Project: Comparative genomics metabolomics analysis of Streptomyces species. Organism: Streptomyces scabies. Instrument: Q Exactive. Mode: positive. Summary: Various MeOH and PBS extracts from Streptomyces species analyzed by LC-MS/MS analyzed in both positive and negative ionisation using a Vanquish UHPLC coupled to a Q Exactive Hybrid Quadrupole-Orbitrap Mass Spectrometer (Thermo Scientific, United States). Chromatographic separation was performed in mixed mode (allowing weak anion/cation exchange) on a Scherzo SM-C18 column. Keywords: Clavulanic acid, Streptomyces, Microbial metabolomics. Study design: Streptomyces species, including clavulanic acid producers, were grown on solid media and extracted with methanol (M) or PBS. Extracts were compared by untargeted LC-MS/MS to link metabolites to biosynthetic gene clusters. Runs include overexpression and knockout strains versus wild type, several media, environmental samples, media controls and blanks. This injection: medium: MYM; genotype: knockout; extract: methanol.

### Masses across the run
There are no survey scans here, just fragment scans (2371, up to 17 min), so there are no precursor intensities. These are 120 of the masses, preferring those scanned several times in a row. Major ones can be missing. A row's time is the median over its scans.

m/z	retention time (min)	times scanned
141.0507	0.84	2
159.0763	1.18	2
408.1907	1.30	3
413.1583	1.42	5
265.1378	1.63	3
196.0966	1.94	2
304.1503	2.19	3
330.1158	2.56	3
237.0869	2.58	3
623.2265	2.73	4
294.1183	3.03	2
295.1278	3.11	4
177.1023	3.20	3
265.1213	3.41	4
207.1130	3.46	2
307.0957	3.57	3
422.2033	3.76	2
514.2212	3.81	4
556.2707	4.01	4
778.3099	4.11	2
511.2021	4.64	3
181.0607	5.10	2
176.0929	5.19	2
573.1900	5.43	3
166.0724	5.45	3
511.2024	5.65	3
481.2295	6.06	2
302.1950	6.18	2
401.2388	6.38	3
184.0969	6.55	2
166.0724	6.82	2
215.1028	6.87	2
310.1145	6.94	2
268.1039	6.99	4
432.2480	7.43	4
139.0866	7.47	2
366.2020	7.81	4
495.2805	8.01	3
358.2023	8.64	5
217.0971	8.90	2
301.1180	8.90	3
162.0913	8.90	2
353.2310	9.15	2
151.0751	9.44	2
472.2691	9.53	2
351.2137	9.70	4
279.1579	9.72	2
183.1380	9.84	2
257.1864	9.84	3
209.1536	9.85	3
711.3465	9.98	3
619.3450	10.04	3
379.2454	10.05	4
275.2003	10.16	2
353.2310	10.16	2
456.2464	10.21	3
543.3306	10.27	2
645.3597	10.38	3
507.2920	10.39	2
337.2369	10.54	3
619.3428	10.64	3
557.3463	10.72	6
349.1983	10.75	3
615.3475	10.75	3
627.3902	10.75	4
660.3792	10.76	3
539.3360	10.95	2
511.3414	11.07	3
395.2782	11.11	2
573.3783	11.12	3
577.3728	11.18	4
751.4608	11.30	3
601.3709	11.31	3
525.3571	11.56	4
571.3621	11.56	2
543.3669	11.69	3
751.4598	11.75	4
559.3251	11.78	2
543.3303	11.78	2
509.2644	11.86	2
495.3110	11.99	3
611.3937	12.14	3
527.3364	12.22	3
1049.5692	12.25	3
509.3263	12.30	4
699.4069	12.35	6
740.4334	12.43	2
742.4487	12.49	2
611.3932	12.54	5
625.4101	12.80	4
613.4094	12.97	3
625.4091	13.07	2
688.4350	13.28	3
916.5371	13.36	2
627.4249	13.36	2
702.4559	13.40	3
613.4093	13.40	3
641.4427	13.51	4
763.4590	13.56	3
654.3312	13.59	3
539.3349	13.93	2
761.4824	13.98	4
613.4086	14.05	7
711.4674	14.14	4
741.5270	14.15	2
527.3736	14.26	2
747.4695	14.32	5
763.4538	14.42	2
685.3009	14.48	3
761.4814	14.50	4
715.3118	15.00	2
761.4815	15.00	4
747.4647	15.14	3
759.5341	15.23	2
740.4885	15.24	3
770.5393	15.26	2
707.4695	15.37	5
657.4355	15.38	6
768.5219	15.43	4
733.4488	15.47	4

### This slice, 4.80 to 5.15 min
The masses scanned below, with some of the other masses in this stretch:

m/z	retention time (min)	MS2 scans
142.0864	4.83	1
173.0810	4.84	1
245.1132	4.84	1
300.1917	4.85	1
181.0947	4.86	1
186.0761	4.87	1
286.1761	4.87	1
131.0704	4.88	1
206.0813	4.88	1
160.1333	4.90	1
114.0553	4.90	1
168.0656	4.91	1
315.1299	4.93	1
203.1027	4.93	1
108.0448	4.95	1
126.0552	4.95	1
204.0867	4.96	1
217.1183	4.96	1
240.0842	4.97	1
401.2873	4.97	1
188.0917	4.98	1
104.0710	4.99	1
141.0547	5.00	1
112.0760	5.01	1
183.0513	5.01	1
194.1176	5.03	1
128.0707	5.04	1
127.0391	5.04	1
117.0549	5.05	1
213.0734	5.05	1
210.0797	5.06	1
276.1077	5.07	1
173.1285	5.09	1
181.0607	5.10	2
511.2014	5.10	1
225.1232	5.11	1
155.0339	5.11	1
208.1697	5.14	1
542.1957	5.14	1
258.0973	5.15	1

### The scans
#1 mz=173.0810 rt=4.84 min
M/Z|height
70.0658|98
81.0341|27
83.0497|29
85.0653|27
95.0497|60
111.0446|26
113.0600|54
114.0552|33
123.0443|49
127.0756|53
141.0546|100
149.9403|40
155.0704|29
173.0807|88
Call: Precursor loses H2O to 155.0704, CH4O to 141.0546, CH2O2 to 127.0756, C2H4O2 to 113.0600. Low-mass fragments fit 155.0704 C8H11O3+, 141.0546 C7H9O3+, 127.0756 C7H11O2+, 114.0552 C5H8NO2+, 113.0600 C6H9O2+, 111.0446 C6H7O2+, 95.0497 C6H7O+, 85.0653 C5H9O+, 83.0497 C5H7O+, 81.0341 C5H5O+, 70.0658 C4H8N+. Commonly read as 70.0658 (proline immonium), though other structures fit.

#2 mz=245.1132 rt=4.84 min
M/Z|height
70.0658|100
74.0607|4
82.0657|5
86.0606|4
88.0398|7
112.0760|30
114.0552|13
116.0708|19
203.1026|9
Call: Ion C10H17N2O5+, likely [M+H]+ of C10H16N2O5; structure open. Confidence 0.98. Class: Carboxylic acids and derivatives.
Fragment ions:
203.1026 = C8H15N2O4+ (C2H2O lost)
116.0708 = C5H10NO2+ (C5H7NO3 lost)
114.0552 = C5H8NO2+ (C5H9NO3 lost)
112.0760 = C6H10NO+ (C4H7NO4 lost)
88.0398 = C3H6NO2+ (C7H11NO3 lost)
86.0606 = C4H8NO+ (C6H9NO4 lost)
82.0657 = C5H8N+ (C5H9NO5 lost)
74.0607 = C3H8NO+ (C7H9NO4 lost)
70.0658 = C4H8N+ (C6H9NO5 lost)
Possible structures for C10H16N2O5 [M+H]+ (probability):
CC(=O)N1CCCC1C(=O)NC(CO)C(=O)O (in silico) (0.09)
Prolylglutamic acid, O=C(O)CCC(NC(=O)C1CCCN1)C(=O)O (0.03)
not listed (0.88)

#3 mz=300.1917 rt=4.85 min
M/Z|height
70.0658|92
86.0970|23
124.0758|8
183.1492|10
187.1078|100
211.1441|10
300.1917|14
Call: Ion C14H26N3O4+, likely [M+H]+ of C14H25N3O4; structure open. Confidence 1.00.
Fragment ions:
300.1917 = precursor
211.1441 = C11H19N2O2+ (C3H7NO2 lost)
187.1078 = C8H15N2O3+ (C6H11NO lost)
183.1492 = C10H19N2O+ (C4H7NO3 lost)
124.0758 = C7H10NO+ (C7H16N2O3 lost)
86.0970 = C5H12N+
70.0658 = C4H8N+
Possible structures for C14H25N3O4 [M+H]+ (probability):
Ile-Pro-Ala, CCC(C)C(N)C(=O)N1CCCC1C(=O)NC(C)C(=O)O (0.16)
Leu-Pro-Ala, CC(C)CC(N)C(=O)N1CCCC1C(=O)NC(C)C(=O)O (0.11)
not listed (0.73)

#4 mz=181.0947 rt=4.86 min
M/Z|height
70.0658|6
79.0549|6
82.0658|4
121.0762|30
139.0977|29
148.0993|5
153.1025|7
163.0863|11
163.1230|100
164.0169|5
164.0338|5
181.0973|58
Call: Low-mass fragments fit 139.0977 C6H11N4+, 70.0658 C4H8N+.

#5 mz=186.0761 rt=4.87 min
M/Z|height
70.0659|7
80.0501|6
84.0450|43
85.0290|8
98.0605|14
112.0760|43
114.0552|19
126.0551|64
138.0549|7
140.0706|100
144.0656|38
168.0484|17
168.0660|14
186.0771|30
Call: Ion formula C8H12NO4+; adduct and structure open. Confidence 1.00.
Fragment ions:
186.0771 = precursor
168.0660 = C8H10NO3+ (H2O lost)
144.0656 = C6H10NO3+ (C2H2O lost)
140.0706 = C7H10NO2+ (CH2O2 lost)
138.0549 = C7H8NO2+ (CH4O2 lost)
126.0551 = C6H8NO2+ (C2H4O2 lost)
114.0552 = C5H8NO2+ (C3H4O2 lost)
112.0760 = C6H10NO+ (C2H2O3 lost)
98.0605 = C5H8NO+ (C3H4O3 lost)
85.0290 = C4H5O2+ (C4H7NO2 lost)
84.0450 = C4H6NO+ (C4H6O3 lost)
80.0501 = C5H6N+ (C3H6O4 lost)
70.0659 = C4H8N+ (C4H4O4 lost)

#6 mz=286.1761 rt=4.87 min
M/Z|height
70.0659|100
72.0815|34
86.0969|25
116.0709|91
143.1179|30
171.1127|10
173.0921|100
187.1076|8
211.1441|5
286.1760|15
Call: [M+H]+ of C13H23N3O4; a weak lead is Ile-Pro-Gly, CCC(C)C(N)C(=O)N1CCCC1C(=O)NCC(=O)O or something close to it. Confidence 0.50.
Fragment ions:
286.1760 = precursor
211.1441 = C11H19N2O2+ (C2H5NO2 lost)
187.1076 = C8H15N2O3+ (C5H9NO lost)
173.0921 = C7H13N2O3+ (C6H11NO lost)
171.1127 = C8H15N2O2+ (C5H9NO2 lost)
143.1179 = C7H15N2O+ (C6H9NO3 lost)
116.0709 = C5H10NO2+ (C8H14N2O2 lost)
86.0969 = C5H12N+
72.0815 = C4H10N+
70.0659 = C4H8N+

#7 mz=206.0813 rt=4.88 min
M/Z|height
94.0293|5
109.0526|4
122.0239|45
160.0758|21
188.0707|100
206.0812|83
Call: Ion C11H12NO3+, likely [M+H]+ of C11H11NO3; structure open. Confidence 0.93.
Fragment ions:
206.0812 = precursor
188.0707 = C11H10NO2+ (H2O lost)
160.0758 = C10H10NO+ (CH2O2 lost)
122.0239 = C6H4NO2+ (C5H8O lost)
94.0293 = C5H4NO+ (C6H8O2 lost)
Possible structures for C11H11NO3 [M+H]+ (probability):
C#CCCC(=O)Nc1c(O)cccc1O (in silico) (0.14)
3-[(4-hydroxyanilino)methylidene]oxolan-2-one, O=C1OCCC1=CNc1ccc(O)cc1 (0.05)
not listed (0.81)

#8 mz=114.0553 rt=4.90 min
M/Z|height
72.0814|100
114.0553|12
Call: Ion formula C5H8NO2+; adduct and structure open. This scan alone may not settle the call. Much of the strong signal is not assigned to this ion.

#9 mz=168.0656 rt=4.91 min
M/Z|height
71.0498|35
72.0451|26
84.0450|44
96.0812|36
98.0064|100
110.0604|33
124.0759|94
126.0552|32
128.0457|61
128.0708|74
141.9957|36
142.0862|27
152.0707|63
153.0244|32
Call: Ion formula C8H10NO3+; adduct and structure open. Confidence 0.99.
Fragment ions:
126.0552 = C6H8NO2+ (C2H2O lost)
124.0759 = C7H10NO+ (CO2 lost)
110.0604 = C6H8NO+ (C2H2O2 lost)
96.0812 = C6H10N+ (C2O3 lost)
84.0450 = C4H6NO+ (C4H4O2 lost)
72.0451 = C3H6NO+ (C5H4O2 lost)
71.0498 = C4H7O+ (C4H3NO2 lost)

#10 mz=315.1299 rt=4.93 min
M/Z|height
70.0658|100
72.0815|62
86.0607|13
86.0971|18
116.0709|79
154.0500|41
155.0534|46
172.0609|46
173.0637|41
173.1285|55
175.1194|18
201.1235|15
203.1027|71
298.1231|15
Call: Ion C12H19N4O6+, likely [M+H]+ of C12H18N4O6; structure open. This scan alone may not settle the call. Confidence 0.82.
Fragment ions:
203.1027 = C8H15N2O4+ (C4H4N2O2 lost)
201.1235 = C9H17N2O3+ (C3H2N2O3 lost)
175.1194 = C6H15N4O2+ (C6H4O4 lost)
173.1285 = C8H17N2O2+ (C4H2N2O4 lost)
172.0609 = C7H10NO4+ (C5H9N3O2 lost)
154.0500 = C7H8NO3+ (C5H11N3O3 lost)
116.0709 = C5H10NO2+ (C7H9N3O4 lost)
86.0971 = C5H12N+
86.0607 = C4H8NO+
72.0815 = C4H10N+
70.0658 = C4H8N+

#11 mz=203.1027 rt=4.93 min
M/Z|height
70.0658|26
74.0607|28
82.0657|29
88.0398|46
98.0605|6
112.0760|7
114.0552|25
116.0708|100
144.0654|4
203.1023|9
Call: Ion formula C8H15N2O4+; adduct and structure open. Confidence 0.98.
Fragment ions:
203.1023 = precursor
144.0654 = C6H10NO3+ (C2H5NO lost)
116.0708 = C5H10NO2+ (C3H5NO2 lost)
114.0552 = C5H8NO2+ (C3H7NO2 lost)
112.0760 = C6H10NO+ (C2H5NO3 lost)
98.0605 = C5H8NO+ (C3H7NO3 lost)
88.0398 = C3H6NO2+ (C5H9NO2 lost)
82.0657 = C5H8N+ (C3H7NO4 lost)
74.0607 = C3H8NO+ (C5H7NO3 lost)
70.0658 = C4H8N+ (C4H7NO4 lost)

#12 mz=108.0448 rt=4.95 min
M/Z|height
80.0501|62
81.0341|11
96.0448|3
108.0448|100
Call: Ion formula C6H6NO+; adduct and structure open. Confidence 0.98.
Fragment ions:
108.0448 = precursor
81.0341 = C5H5O+ (HCN lost)
80.0501 = C5H6N+ (CO lost)

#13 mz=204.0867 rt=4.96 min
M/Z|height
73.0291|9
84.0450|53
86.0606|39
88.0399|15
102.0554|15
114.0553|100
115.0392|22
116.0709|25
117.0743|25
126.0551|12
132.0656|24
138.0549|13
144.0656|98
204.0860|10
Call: Ion formula C8H14NO5+; adduct and structure open. Confidence 1.00.
Fragment ions:
204.0860 = precursor
144.0656 = C6H10NO3+ (C2H4O2 lost)
138.0549 = C7H8NO2+
132.0656 = C5H10NO3+ (C3H4O2 lost)
126.0551 = C6H8NO2+ (C2H6O3 lost)
116.0709 = C5H10NO2+ (C3H4O3 lost)
115.0392 = C5H7O3+ (C3H7NO2 lost)
114.0553 = C5H8NO2+ (C3H6O3 lost)
102.0554 = C4H8NO2+ (C4H6O3 lost)
88.0399 = C3H6NO2+ (C5H8O3 lost)
86.0606 = C4H8NO+ (C4H6O4 lost)
84.0450 = C4H6NO+ (C4H8O4 lost)
73.0291 = C3H5O2+ (C5H9NO3 lost)

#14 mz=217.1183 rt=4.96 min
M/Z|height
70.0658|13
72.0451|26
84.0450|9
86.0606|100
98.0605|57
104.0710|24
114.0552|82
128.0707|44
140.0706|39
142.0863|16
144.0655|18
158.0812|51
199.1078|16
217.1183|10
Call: Ion formula C9H17N2O4+; adduct and structure open. Confidence 1.00.
Fragment ions:
217.1183 = precursor
199.1078 = C9H15N2O3+ (H2O lost)
158.0812 = C7H12NO3+ (C2H5NO lost)
144.0655 = C6H10NO3+ (C3H7NO lost)
142.0863 = C7H12NO2+ (C2H5NO2 lost)
140.0706 = C7H10NO2+ (C2H7NO2 lost)
128.0707 = C6H10NO2+ (C3H7NO2 lost)
114.0552 = C5H8NO2+ (C4H9NO2 lost)
104.0710 = C4H10NO2+ (C5H7NO2 lost)
98.0605 = C5H8NO+ (C4H9NO3 lost)
86.0606 = C4H8NO+ (C5H9NO3 lost)
84.0450 = C4H6NO+ (C5H11NO3 lost)
72.0451 = C3H6NO+ (C6H11NO3 lost)
70.0658 = C4H8N+ (C5H9NO4 lost)

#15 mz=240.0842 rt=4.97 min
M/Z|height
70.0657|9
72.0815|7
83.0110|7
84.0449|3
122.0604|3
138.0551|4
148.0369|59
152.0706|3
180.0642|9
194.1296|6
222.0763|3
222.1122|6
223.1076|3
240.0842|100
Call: Best ion formula, uncertain: C9H15NNaO5+. Confidence 0.51.
Fragment ions:
240.0842 = precursor
180.0642 = C7H11NNaO3+ (C2H4O2 lost)
152.0706 = C8H10NO2+
148.0369 = C6H7NNaO2+ (C3H8O3 lost)
138.0551 = C7H8NO2+
122.0604 = C7H8NO+
84.0449 = C4H6NO+ (C5H9NaO4 lost)
83.0110 = C2H4NaO2+ (C7H11NO3 lost)
72.0815 = C4H10N+ (C5H5NaO5 lost)
70.0657 = C4H8N+ (C5H7NaO5 lost)

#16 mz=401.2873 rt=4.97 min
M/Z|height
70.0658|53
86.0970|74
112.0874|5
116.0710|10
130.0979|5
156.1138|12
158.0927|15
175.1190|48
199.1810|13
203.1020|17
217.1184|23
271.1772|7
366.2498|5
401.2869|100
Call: [M+H]+ of C18H36N6O4: isoleucylleucylarginine, CCC(C)C(N)C(=O)NC(CC(C)C)C(=O)NC(CCCN=C(N)N)C(=O)O, or an isomer much like it. Confidence 0.96.
Fragment ions:
401.2869 = precursor
366.2498 = C18H32N5O3+ (H2O + NH3 lost)
271.1772 = C12H23N4O3+ (C6H14N2O lost)
217.1184 = C9H17N2O4+ (C9H20N4 lost)
199.1810 = C11H23N2O+
175.1190 = C6H15N4O2+
158.0927 = C6H12N3O2+
156.1138 = C7H14N3O+
130.0979 = C5H12N3O+
116.0710 = C5H10NO2+
112.0874 = C5H10N3+
86.0970 = C5H12N+
70.0658 = C4H8N+

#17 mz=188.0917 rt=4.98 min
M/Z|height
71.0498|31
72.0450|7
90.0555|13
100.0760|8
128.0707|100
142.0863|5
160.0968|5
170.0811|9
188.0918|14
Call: Ion C8H14NO4+, likely [M+H]+ of C8H13NO4; structure open. Confidence 0.75.
Fragment ions:
188.0918 = precursor
170.0811 = C8H12NO3+ (H2O lost)
160.0968 = C7H14NO3+ (CO lost)
142.0863 = C7H12NO2+ (CH2O2 lost)
128.0707 = C6H10NO2+ (C2H4O2 lost)
100.0760 = C5H10NO+ (C3H4O3 lost)
90.0555 = C3H8NO2+ (C5H6O2 lost)
72.0450 = C3H6NO+ (C5H8O3 lost)
71.0498 = C4H7O+ (C4H7NO3 lost)

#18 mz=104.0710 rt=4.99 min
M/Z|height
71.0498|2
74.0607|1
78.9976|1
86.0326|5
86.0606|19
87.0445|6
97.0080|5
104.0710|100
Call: Ion C4H10NO2+, likely [M+H]+ of C4H9NO2; structure open. Confidence 0.93.
Fragment ions:
104.0710 = precursor
87.0445 = C4H7O2+ (NH3 lost)
86.0606 = C4H8NO+ (H2O lost)
74.0607 = C3H8NO+ (CH2O lost)
Possible structures for C4H9NO2 [M+H]+ (probability):
HBA, CC(O)CC(N)=O (0.05)
3-amino-2-hydroxybutanal, CC(N)C(O)C=O (0.04)
gamma-Aminobutyric acid, NCCCC(=O)O (0.03)
not listed (0.88)

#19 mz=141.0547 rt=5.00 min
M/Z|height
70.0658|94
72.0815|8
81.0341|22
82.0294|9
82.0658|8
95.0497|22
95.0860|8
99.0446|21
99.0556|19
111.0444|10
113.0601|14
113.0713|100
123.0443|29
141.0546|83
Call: Precursor loses H2O to 123.0443, C2H2O to 99.0446, CH2O2 to 95.0497, C2H4O2 to 81.0341. Low-mass fragments fit 123.0443 C7H7O2+, 113.0601 C6H9O2+, 111.0444 C6H7O2+, 99.0556 C4H7N2O+, 99.0446 C5H7O2+, 95.0497 C6H7O+, 82.0294 C4H4NO+, 81.0341 C5H5O+.

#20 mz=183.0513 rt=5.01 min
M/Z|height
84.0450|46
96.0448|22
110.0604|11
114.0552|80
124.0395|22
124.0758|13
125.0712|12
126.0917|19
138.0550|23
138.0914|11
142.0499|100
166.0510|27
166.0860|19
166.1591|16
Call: Ion formula C6H7N4O3+; adduct and structure open. This scan alone may not settle the call. Much of the strong signal is not assigned to this ion.

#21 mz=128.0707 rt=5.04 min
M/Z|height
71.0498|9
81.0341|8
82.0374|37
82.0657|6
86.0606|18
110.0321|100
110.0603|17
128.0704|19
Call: Ion formula C6H10NO2+; adduct and structure open. This scan alone may not settle the call. Much of the strong signal is not assigned to this ion.

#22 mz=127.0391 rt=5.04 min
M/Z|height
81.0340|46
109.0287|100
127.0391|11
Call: Ion formula C6H7O3+; adduct and structure open. Confidence 1.00.
Fragment ions:
127.0391 = precursor
109.0287 = C6H5O2+ (H2O lost)
81.0340 = C5H5O+ (CH2O2 lost)

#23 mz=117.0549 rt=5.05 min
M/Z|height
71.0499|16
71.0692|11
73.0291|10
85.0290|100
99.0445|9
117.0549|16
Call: Ion C5H9O3+, likely [M+H]+ of C5H8O3; structure open. Confidence 0.76.
Fragment ions:
117.0549 = precursor
99.0445 = C5H7O2+ (H2O lost)
85.0290 = C4H5O2+ (CH4O lost)
73.0291 = C3H5O2+ (C2H4O lost)
71.0499 = C4H7O+ (CH2O2 lost)

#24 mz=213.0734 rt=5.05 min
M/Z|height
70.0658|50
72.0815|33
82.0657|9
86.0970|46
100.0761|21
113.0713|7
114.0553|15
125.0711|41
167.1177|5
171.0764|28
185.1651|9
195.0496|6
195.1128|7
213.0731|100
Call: Low-mass fragments fit 171.0764 C7H11N2O3+, 82.0657 C5H8N+.

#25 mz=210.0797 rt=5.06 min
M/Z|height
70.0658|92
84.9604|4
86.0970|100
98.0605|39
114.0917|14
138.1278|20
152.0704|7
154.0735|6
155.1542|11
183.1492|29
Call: Best ion formula, uncertain: C7H16NO4S+. Confidence 0.53.
Fragment ions:
114.0917 = C6H12NO+ (CH4O3S lost)
98.0605 = C5H8NO+
86.0970 = C5H12N+ (C2H4O4S lost)
70.0658 = C4H8N+ (C3H8O4S lost)
Possible structures for C7H15NO4S [M+H]+ (probability):
3[N-Morpholino]propane sulfonic acid, O=S(=O)(O)CCCN1CCOCC1 (0.18)
not listed (0.82)

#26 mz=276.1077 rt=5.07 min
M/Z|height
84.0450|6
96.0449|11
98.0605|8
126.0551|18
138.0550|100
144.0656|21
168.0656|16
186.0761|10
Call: Ion formula C11H18NO7+; adduct and structure open. Confidence 1.00. Class: Organooxygen compounds.
Fragment ions:
186.0761 = C8H12NO4+ (C3H6O3 lost)
168.0656 = C8H10NO3+ (C3H8O4 lost)
144.0656 = C6H10NO3+ (C5H8O4 lost)
138.0550 = C7H8NO2+ (C4H10O5 lost)
126.0551 = C6H8NO2+ (C5H10O5 lost)
98.0605 = C5H8NO+ (C6H10O6 lost)
96.0449 = C5H6NO+ (C6H12O6 lost)
84.0450 = C4H6NO+ (C7H12O6 lost)

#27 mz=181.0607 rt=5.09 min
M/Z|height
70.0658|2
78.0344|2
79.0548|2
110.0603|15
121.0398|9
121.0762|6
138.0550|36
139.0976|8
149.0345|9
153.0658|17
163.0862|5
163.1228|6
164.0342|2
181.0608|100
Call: Ion formula C8H9N2O3+; adduct and structure open. Confidence 0.99.
Fragment ions:
181.0608 = precursor
164.0342 = C8H6NO3+ (NH3 lost)
153.0658 = C7H9N2O2+ (CO lost)
149.0345 = C7H5N2O2+ (CH4O lost)
138.0550 = C7H8NO2+ (HNCO lost)
121.0398 = C6H5N2O+ (C2H4O2 lost)
110.0603 = C6H8NO+ (C2HNO2 lost)
79.0548 = C6H7+ (C2H2N2O3 lost)
78.0344 = C5H4N+ (C3H5NO3 lost)

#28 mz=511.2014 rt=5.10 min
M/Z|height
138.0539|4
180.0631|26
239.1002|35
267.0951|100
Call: Best ion formula, uncertain: C20H32N4NaO10+. Confidence 0.56.
Fragment ions:
267.0951 = C10H16N2NaO5+
239.1002 = C9H16N2NaO4+
180.0631 = C7H11NNaO3+

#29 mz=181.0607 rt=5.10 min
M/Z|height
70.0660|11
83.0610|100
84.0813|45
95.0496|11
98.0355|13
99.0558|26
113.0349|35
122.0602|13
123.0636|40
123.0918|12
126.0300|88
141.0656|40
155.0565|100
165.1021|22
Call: Best ion formula, uncertain: C8H9N2O3+.

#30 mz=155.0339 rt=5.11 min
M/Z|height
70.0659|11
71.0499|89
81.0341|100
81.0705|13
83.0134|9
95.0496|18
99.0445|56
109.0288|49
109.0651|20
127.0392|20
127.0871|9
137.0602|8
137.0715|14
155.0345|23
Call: Precursor loses CO to 127.0392, CH2O2 to 109.0288, C2H2O3 to 81.0341. Low-mass fragments fit 127.0392 C6H7O3+, 109.0288 C6H5O2+, 99.0445 C5H7O2+, 95.0496 C6H7O+, 83.0134 C4H3O2+, 81.0341 C5H5O+, 71.0499 C4H7O+.

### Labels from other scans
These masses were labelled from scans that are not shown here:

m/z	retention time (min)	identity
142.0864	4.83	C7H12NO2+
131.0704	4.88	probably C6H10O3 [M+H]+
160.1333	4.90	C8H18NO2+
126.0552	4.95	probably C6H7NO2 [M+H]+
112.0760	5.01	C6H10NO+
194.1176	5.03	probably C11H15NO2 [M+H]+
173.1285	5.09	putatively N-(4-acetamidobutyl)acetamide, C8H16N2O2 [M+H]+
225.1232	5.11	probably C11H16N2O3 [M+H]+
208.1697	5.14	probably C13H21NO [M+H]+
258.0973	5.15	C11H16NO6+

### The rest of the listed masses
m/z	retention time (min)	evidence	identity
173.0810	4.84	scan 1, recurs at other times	unknown (perhaps background, or a peak's tail)
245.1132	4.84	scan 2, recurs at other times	probably C10H16N2O5 [M+H]+ (perhaps background, or a peak's tail)
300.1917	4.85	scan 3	probably C14H25N3O4 [M+H]+
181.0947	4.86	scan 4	unknown
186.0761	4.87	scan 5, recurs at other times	C8H12NO4+ (perhaps background, or a peak's tail)
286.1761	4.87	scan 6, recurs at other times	tentatively Ile-Pro-Gly or an isomer, C13H23N3O4 [M+H]+ (perhaps background, or a peak's tail)
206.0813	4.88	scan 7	probably C11H11NO3 [M+H]+
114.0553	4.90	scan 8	probably C5H8NO2+ (the spectrum may be mixed)
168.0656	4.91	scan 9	C8H10NO3+
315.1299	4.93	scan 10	probably C12H18N4O6 [M+H]+
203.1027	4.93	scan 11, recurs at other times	C8H15N2O4+ (perhaps background, or a peak's tail)
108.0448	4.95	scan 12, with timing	probably [M+H-H2O]+ of the molecule that gives 126.0552 (C6H7NO2)
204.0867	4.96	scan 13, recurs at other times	C8H14NO5+ (perhaps background, or a peak's tail)
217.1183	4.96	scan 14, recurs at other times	C9H17N2O4+ (perhaps background, or a peak's tail)
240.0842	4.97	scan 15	tentatively C9H15NNaO5+
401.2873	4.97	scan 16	isoleucylleucylarginine or an isomer, C18H36N6O4 [M+H]+
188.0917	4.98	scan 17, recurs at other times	probably C8H13NO4 [M+H]+ (perhaps background, or a peak's tail)
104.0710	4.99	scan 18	probably C4H9NO2 [M+H]+
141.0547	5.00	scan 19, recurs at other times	unknown (perhaps background, or a peak's tail)
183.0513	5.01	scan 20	probably C6H7N4O3+ (the spectrum may be mixed)
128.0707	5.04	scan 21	probably C6H10NO2+ (the spectrum may be mixed)
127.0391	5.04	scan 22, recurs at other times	C6H7O3+ (perhaps background, or a peak's tail)
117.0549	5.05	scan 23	probably C5H8O3 [M+H]+
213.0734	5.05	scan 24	unknown
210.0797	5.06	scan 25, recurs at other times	tentatively C7H16NO4S+ (perhaps background, or a peak's tail)
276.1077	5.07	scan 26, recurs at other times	C11H18NO7+ (perhaps background, or a peak's tail)
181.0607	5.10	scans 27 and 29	C8H9N2O3+
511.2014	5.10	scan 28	tentatively C20H32N4NaO10+
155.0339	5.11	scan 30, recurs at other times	unknown (perhaps background, or a peak's tail)
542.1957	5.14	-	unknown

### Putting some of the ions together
- At 4.95 min, 2 masses probably come from one molecule, C6H7NO2: 126.0552 [M+H]+ and 108.0448 [M+H-H2O]+.